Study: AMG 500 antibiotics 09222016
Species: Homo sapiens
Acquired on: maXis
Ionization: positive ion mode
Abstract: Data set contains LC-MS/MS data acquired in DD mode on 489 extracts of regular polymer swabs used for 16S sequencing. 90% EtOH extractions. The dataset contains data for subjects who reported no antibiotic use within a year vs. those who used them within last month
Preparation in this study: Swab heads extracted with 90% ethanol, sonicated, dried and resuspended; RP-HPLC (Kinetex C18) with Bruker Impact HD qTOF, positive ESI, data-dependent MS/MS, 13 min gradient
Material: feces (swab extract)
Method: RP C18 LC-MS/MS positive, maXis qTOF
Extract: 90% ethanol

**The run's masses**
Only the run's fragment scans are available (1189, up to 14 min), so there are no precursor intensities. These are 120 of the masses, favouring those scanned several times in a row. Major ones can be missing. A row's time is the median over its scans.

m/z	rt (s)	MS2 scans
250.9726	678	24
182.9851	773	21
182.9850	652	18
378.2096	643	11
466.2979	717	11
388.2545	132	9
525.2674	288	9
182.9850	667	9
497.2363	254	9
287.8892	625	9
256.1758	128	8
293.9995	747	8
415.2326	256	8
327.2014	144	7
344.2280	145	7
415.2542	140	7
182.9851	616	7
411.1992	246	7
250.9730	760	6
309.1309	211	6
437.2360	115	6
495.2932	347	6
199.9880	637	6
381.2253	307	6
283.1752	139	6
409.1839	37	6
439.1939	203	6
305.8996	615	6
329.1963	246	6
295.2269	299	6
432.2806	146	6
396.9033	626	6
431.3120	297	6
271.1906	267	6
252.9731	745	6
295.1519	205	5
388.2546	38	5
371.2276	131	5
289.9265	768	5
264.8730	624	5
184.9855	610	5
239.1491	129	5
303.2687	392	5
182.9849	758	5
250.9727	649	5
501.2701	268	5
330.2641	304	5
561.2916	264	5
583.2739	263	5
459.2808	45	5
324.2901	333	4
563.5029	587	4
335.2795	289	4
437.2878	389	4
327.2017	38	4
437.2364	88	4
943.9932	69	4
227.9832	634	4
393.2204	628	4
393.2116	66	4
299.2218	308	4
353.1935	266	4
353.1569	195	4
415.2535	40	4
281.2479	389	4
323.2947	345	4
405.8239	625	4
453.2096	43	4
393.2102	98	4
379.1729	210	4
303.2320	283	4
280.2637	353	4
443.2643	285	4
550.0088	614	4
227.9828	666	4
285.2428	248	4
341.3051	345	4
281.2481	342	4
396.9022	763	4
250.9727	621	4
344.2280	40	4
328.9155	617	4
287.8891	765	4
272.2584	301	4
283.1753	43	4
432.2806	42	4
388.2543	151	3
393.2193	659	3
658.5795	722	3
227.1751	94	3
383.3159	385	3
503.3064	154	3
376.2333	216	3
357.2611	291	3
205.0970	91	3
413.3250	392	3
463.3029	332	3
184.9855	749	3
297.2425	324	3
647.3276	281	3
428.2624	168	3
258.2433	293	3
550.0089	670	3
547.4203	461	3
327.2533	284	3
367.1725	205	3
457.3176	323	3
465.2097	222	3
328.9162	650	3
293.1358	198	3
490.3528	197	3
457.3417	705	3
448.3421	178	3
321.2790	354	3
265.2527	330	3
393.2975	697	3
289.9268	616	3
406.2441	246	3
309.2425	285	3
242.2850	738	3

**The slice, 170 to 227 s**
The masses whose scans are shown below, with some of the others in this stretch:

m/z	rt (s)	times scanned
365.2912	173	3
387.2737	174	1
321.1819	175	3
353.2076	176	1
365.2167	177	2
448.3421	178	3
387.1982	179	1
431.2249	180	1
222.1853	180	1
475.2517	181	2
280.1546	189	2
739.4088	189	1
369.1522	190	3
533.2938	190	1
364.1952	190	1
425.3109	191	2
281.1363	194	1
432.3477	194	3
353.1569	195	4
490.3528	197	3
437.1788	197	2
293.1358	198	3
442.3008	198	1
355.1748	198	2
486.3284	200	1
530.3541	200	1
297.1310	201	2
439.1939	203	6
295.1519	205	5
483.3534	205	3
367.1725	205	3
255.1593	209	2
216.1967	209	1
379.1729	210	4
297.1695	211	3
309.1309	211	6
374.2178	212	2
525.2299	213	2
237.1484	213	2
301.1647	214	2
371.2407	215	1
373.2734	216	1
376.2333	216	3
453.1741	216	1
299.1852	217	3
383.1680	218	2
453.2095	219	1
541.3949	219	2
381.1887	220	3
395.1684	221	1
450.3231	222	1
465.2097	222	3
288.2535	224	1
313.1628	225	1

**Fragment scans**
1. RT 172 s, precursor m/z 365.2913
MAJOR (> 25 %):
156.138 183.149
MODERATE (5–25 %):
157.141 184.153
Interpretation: The ion is C20H37N4O2+.
Fragment ions:
156.138: C9H18NO+
183.149: C10H19N2O+

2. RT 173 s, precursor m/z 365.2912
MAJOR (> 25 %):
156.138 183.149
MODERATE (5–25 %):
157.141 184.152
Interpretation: The ion is C20H37N4O2+.
Fragment ions:
156.138: C9H18NO+
183.149: C10H19N2O+

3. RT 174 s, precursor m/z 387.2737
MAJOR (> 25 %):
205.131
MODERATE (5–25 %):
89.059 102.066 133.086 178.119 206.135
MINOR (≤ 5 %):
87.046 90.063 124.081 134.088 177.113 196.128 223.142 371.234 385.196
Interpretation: The ion is C20H36N4NaO2+. This scan alone may not settle the call.
Fragment ions:
102.066: C3H8N3O+
178.119: C9H17NNaO+
205.131: C10H18N2NaO+

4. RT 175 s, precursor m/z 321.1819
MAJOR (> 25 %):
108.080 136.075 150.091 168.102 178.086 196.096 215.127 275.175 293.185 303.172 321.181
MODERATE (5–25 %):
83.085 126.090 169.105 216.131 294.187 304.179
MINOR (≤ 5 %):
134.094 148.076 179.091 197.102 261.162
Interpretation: C17H25N2O4+; most likely C17H24N2O4 as [M+H]+. No structure assigned.
Fragment ions:
83.085: C6H11+
108.080: C7H10N+
126.090: C7H12NO+
136.075: C8H10NO+
148.076: C9H10NO+
150.091: C9H12NO+
168.102: C9H14NO2+
178.086: C10H12NO2+
196.096: C10H14NO3+
215.127: C11H19O4+
275.175: C16H23N2O2+ loss of CH2O2
293.185: C16H25N2O3+ loss of CO
321.181: precursor

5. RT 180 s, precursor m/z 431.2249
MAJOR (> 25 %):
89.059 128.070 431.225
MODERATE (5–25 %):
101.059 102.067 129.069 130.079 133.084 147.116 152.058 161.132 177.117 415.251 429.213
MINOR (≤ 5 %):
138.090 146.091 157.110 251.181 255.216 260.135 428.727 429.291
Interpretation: The ion is C19H36NaO9+. This ion alone may not settle the call.

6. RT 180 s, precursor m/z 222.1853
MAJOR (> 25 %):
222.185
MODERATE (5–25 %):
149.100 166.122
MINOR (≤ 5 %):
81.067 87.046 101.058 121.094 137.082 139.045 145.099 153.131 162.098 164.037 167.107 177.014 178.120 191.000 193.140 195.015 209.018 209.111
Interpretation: C14H24NO+; most likely C14H23NO as [M+H]+. No structure assigned.

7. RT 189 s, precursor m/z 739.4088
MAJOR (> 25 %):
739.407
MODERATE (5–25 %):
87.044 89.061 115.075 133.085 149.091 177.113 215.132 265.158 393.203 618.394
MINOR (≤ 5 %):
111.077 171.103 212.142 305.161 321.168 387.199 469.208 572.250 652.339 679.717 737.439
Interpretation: By mass alone: 149.091 C5H13N2O3+, 133.085 C6H13O3+, 115.075 C6H11O2+, 87.044 C4H7O2+.

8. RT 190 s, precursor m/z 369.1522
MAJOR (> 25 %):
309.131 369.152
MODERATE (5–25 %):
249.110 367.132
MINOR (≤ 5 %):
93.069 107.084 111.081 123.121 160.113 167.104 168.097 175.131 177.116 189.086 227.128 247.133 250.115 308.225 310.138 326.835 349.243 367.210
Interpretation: The ion is C16H26NaO8+.
Fragment ions:
93.069: C7H9+
107.084: C8H11+
111.081: C7H11O+
167.104: C8H16NaO2+
247.133: C15H19O3+
249.110: C12H18NaO4+
309.131: C16H21O6+
369.152: precursor

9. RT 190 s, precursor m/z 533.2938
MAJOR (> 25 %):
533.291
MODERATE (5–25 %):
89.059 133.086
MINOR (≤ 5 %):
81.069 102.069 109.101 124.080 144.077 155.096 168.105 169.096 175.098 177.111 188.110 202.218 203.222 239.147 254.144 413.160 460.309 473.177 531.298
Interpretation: Tentative composition C24H46NaO11+. This spectrum alone may not be enough to confirm it.

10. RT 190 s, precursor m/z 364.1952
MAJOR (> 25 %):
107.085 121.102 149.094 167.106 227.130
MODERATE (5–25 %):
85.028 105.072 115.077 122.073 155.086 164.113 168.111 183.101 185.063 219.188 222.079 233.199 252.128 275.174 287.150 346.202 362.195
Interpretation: By mass alone: 107.085 C8H11+, 85.028 C4H5O2+.

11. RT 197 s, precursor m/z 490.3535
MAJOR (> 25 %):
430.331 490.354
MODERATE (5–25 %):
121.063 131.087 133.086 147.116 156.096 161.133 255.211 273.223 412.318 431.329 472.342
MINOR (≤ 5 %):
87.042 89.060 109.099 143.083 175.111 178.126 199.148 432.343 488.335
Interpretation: The ion is C29H48NO5+.
Structure candidates for C29H47NO5 [M+H]+, most likely first:
10% CC(=O)OC1CC2C3CCC4C(=O)C(O)CCC4(C)C3CCC2(C)C1C(C)C1NCC(C)CC1O
90% other
Fragment ions:
147.116: C11H15+
161.133: C12H17+
175.111: C12H15O+
199.148: C15H19+
255.211: C19H27+
430.331: C27H44NO3+ loss of C2H4O2
472.342: C29H46NO4+ loss of H2O
490.354: precursor

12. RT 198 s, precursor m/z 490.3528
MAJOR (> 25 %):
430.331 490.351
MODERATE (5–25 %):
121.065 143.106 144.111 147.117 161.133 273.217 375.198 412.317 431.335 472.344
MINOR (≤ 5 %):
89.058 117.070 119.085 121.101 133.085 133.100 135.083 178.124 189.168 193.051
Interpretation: The ion is C29H48NO5+. Class: Steroids and steroid derivatives.
Fragment ions:
117.070: C9H9+
119.085: C9H11+
121.065: C8H9O+
121.101: C9H13+
133.100: C10H13+
143.106: C8H15O2+
147.117: C11H15+
161.133: C12H17+
430.331: C27H44NO3+ loss of C2H4O2
490.351: precursor

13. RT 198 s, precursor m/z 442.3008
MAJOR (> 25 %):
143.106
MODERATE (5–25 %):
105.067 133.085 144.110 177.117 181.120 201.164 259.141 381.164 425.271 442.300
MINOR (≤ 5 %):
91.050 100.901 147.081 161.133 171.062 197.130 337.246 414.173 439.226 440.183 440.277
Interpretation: Tentative composition C20H44NO9+. This ion alone may not settle the call.
Fragment ions:
133.085: C6H13O3+
143.106: C8H15O2+
201.164: C15H21+
442.300: precursor

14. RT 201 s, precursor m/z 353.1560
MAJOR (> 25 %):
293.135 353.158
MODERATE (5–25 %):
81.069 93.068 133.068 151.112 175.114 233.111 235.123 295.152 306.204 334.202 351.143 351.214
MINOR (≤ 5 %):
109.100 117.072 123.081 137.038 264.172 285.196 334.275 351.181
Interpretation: Neutral losses: C2H4O2 to 293.135. By mass alone: 151.112 C10H15O+, 109.100 C8H13+, 81.069 C6H9+.

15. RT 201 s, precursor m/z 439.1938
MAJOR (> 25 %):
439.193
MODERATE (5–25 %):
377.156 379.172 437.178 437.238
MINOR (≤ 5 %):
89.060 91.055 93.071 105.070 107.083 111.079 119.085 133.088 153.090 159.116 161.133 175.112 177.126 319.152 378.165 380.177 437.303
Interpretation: C20H32NaO9+; most likely C20H32O9 as [M+Na]+. No structure assigned.
Fragment ions:
89.060: C4H9O2+
105.070: C8H9+
119.085: C9H11+
153.090: C9H13O2+
159.116: C12H15+
161.133: C12H17+
175.112: C12H15O+
319.152: C18H23O5+
377.156: C18H26NaO7+ loss of C2H6O2
379.172: C18H28NaO7+ loss of C2H4O2
439.193: precursor

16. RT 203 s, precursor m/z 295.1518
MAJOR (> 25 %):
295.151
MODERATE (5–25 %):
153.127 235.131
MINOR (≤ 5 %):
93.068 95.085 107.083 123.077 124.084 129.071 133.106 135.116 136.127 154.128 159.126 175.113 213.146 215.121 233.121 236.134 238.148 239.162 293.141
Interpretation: C14H24NaO5+; most likely C14H24O5 as [M+Na]+. No structure assigned.
Structure candidates for C14H24O5 [M+Na]+, most likely first:
32% CC(=O)OC1CC(C(C)(C)O)C(OC(C)=O)CC1C
5% CC(=O)OCC(C)C1OCC(OC(C)=O)C(C)C1C
5% CCC1(C(C)C)OC(OC(C)=O)C(OC(C)=O)C1C
4% [(3R,4S)-2-acetyloxy-4,5,5-triethyloxolan-3-yl] acetate, CCC1C(OC(C)=O)C(OC(C)=O)OC1(CC)CC
54% other
Fragment ions:
95.085: C7H11+
123.077: C6H12NaO+
135.116: C10H15+
153.127: C10H17O+
213.146: C10H22NaO3+ loss of C4H2O2
235.131: C12H20NaO3+ loss of C2H4O2
295.151: precursor

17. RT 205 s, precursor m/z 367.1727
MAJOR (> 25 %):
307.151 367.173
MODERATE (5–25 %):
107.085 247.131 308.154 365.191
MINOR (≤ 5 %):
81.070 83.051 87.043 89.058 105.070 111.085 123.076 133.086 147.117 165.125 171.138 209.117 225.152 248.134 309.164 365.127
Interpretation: C17H28NaO7+; most likely C17H28O7 as [M+Na]+. No structure assigned.
Fragment ions:
107.085: C8H11+
147.117: C11H15+
165.125: C9H18NaO+
247.131: C15H19O3+
307.151: C15H24NaO5+ loss of C2H4O2
367.173: precursor

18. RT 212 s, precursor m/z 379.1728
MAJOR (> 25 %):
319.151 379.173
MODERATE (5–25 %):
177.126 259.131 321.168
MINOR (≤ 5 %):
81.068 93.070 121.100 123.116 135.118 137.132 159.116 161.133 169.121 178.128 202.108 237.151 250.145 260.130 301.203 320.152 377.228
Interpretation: The ion is C18H28NaO7+.
Fragment ions:
93.070: C7H9+
159.116: C12H15+
169.121: C10H17O2+
177.126: C12H17O+
319.151: C16H24NaO5+ loss of C2H4O2
321.168: C18H25O5+
379.173: precursor

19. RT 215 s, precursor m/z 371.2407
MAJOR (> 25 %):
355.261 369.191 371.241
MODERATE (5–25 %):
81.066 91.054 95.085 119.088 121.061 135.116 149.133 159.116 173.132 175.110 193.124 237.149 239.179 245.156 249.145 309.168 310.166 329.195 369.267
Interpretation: By mass alone: 173.132 C13H17+, 159.116 C12H15+, 135.116 C10H15+, 95.085 C7H11+, 91.054 C7H7+.

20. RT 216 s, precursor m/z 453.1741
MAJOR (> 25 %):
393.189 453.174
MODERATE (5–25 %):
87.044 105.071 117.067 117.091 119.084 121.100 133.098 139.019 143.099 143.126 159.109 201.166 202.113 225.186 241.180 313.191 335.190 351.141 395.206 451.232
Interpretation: By mass alone: 87.044 C4H7O2+.

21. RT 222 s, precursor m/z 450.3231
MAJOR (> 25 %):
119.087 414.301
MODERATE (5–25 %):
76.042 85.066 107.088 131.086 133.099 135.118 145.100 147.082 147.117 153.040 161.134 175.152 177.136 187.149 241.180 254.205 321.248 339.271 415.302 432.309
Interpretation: The ion is C26H44NO5+.

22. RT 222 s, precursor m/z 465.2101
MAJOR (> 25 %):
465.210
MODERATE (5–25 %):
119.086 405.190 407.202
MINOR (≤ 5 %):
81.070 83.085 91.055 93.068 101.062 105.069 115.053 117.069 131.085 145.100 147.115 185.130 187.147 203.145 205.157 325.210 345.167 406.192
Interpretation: C22H34NaO9+; most likely C22H34O9 as [M+Na]+. No structure assigned.
Fragment ions:
81.070: C6H9+
83.085: C6H11+
105.069: C8H9+
115.053: C9H7+
117.069: C9H9+
119.086: C9H11+
131.085: C10H11+
145.100: C11H13+
147.115: C11H15+
187.147: C14H19+
205.157: C14H21O+
345.167: C18H26NaO5+
405.190: C22H29O7+
407.202: C20H32NaO7+ loss of C2H2O2
465.210: precursor

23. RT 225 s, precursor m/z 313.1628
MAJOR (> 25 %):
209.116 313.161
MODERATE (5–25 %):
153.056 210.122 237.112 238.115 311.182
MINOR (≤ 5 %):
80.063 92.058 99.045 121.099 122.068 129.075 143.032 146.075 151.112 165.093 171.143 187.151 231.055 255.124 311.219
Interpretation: Unknown.

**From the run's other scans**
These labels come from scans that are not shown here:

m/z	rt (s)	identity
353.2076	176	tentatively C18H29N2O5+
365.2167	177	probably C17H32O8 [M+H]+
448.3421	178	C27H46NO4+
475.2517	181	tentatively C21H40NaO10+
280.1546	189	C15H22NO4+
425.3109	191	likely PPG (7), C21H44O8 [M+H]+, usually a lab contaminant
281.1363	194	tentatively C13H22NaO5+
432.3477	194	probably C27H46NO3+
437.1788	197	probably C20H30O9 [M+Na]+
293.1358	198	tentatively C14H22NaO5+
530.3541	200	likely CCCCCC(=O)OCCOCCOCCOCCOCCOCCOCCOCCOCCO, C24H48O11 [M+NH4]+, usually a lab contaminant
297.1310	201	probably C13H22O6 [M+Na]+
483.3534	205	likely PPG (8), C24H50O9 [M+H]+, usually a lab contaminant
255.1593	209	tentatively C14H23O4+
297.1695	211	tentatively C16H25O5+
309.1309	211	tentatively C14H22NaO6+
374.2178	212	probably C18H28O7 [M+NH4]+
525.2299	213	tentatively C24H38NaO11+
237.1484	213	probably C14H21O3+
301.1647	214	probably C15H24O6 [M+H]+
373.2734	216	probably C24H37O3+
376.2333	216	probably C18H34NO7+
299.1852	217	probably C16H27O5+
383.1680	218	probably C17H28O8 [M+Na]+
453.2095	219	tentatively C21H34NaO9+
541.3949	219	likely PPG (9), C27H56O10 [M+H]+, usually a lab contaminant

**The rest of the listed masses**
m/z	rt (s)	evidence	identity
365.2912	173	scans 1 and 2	C20H37N4O2+
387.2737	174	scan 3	probably C20H36N4NaO2+
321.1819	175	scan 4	probably C17H24N2O4 [M+H]+
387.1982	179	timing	probably [M+Na]+ of the molecule that gives 365.2167 (C17H32O8)
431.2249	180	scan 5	probably C19H36NaO9+
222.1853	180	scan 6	probably C14H23NO [M+H]+
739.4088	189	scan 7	unlabelled
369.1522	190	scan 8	C16H26NaO8+
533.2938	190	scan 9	tentatively C24H46NaO11+
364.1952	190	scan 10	unlabelled
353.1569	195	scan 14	unlabelled
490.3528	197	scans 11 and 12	C29H48NO5+
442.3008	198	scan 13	tentatively C20H44NO9+
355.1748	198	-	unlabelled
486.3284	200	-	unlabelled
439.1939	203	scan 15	probably C20H32O9 [M+Na]+
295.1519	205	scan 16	probably C14H24O5 [M+Na]+
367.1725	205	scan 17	probably C17H28O7 [M+Na]+
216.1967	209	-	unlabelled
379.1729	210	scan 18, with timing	probably [M+Na]+ of the molecule that gives 374.2178 (C18H28O7)
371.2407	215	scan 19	unlabelled
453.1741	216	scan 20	unlabelled
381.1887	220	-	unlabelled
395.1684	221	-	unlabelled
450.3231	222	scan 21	probably C26H44NO5+
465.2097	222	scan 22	probably C22H34O9 [M+Na]+
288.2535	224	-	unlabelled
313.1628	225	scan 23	unlabelled

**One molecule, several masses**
- At 177 s, 2 masses probably come from one molecule, C17H32O8: 365.2167 [M+H]+ and 387.1982 [M+Na]+.
- At 212 s, 2 masses probably come from one molecule, C18H28O7: 374.2178 [M+NH4]+ and 379.1729 [M+Na]+.